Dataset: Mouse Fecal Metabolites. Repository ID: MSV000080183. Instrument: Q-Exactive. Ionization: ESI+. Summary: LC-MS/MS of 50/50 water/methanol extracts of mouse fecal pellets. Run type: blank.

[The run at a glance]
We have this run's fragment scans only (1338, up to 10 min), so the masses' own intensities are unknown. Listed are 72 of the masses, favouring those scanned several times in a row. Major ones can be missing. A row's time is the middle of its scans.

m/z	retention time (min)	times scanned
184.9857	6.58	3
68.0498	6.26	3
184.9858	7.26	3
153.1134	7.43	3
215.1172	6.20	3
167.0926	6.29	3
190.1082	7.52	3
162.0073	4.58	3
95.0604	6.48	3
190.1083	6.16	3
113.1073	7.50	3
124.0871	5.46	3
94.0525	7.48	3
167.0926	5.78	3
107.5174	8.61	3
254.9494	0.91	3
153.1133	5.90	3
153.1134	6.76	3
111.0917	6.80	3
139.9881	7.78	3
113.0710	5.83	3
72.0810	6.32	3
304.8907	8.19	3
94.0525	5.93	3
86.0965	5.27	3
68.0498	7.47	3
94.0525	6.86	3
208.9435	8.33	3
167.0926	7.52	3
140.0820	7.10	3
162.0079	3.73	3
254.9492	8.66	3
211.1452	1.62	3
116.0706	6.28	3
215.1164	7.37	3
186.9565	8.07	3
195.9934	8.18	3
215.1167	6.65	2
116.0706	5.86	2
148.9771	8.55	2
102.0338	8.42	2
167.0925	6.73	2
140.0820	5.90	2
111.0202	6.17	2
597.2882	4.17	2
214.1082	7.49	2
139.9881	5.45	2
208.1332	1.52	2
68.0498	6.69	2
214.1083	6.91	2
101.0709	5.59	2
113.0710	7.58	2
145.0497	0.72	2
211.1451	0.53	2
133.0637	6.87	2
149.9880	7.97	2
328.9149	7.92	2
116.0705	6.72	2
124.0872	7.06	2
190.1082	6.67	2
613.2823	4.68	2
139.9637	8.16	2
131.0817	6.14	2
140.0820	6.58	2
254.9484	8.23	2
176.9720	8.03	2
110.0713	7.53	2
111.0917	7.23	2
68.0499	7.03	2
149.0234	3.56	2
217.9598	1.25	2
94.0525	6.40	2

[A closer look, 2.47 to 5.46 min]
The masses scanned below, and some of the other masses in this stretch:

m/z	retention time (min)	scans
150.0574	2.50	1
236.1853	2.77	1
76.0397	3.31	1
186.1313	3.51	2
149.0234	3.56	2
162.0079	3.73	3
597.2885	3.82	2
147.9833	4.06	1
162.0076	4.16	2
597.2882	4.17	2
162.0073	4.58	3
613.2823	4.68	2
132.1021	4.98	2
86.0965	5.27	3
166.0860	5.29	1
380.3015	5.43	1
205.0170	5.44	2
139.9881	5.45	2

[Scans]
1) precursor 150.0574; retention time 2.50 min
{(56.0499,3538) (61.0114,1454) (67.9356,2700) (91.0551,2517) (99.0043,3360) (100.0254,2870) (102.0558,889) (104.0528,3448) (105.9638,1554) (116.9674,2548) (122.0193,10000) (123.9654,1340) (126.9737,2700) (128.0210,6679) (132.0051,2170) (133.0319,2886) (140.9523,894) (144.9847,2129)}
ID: Ion formula C5H12NO2S+; adduct and structure open. Much of the strong signal is not assigned to this ion.

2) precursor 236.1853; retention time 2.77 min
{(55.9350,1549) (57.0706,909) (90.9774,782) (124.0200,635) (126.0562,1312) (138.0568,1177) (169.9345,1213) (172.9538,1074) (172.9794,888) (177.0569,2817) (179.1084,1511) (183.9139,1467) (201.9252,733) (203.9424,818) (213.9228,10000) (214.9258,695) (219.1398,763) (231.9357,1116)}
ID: Small ions: 57.0706 C4H9+. Formula: undetermined. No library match.

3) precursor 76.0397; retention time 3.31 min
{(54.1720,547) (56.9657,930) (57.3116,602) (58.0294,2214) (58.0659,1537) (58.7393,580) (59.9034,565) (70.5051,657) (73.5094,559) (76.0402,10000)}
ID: Best ion formula, uncertain: C2H6NO2+. This spectrum alone may not be enough to confirm it.

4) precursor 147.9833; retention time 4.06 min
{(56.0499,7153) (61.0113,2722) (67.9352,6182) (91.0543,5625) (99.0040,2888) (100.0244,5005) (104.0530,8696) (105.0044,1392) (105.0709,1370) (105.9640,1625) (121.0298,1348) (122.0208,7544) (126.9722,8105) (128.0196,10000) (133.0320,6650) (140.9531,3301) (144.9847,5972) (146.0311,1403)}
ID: Formula: undetermined. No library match.

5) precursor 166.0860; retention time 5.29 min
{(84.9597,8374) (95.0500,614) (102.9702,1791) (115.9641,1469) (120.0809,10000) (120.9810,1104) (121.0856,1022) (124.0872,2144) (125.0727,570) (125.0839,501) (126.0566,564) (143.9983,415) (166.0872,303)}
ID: Likely Phenylalanine, NC(Cc1ccccc1)C(=O)O or a close isomer (C9H11NO2, [M+H]+). Much of the strong signal is not assigned to this ion.

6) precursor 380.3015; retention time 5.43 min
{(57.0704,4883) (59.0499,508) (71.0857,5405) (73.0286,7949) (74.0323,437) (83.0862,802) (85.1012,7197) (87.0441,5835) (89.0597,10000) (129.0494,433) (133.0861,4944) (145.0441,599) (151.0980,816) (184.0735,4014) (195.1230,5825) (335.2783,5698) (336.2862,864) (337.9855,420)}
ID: Small ions: 89.0597 C4H9O2+, 87.0441 C4H7O2+, 85.1012 C6H13+, 83.0862 C6H11+, 73.0286 C3H5O2+, 71.0857 C5H11+, 59.0499 C3H7O+, 57.0704 C4H9+. Ranked ion formulas (unconfirmed): C19H42NO6+, score 0.38. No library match.

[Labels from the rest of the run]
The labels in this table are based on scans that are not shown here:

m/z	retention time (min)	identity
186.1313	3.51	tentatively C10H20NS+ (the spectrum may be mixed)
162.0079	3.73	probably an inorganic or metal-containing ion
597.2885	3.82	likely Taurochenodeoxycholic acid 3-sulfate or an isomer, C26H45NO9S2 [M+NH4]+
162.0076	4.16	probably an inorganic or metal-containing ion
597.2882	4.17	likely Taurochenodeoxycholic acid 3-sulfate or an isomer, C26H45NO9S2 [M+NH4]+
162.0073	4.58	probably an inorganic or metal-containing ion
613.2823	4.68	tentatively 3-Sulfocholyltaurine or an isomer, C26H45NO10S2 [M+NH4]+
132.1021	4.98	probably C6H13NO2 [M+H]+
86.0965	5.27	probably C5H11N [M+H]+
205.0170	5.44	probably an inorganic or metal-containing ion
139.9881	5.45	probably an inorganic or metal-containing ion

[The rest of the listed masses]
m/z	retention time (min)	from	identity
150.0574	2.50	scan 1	probably C5H12NO2S+ (the spectrum may be mixed)
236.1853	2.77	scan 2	unknown
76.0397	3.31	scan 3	tentatively C2H6NO2+
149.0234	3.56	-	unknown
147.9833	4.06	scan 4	unknown
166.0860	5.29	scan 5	likely Phenylalanine or an isomer, C9H11NO2 [M+H]+ (the spectrum may be mixed)
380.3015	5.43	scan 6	unknown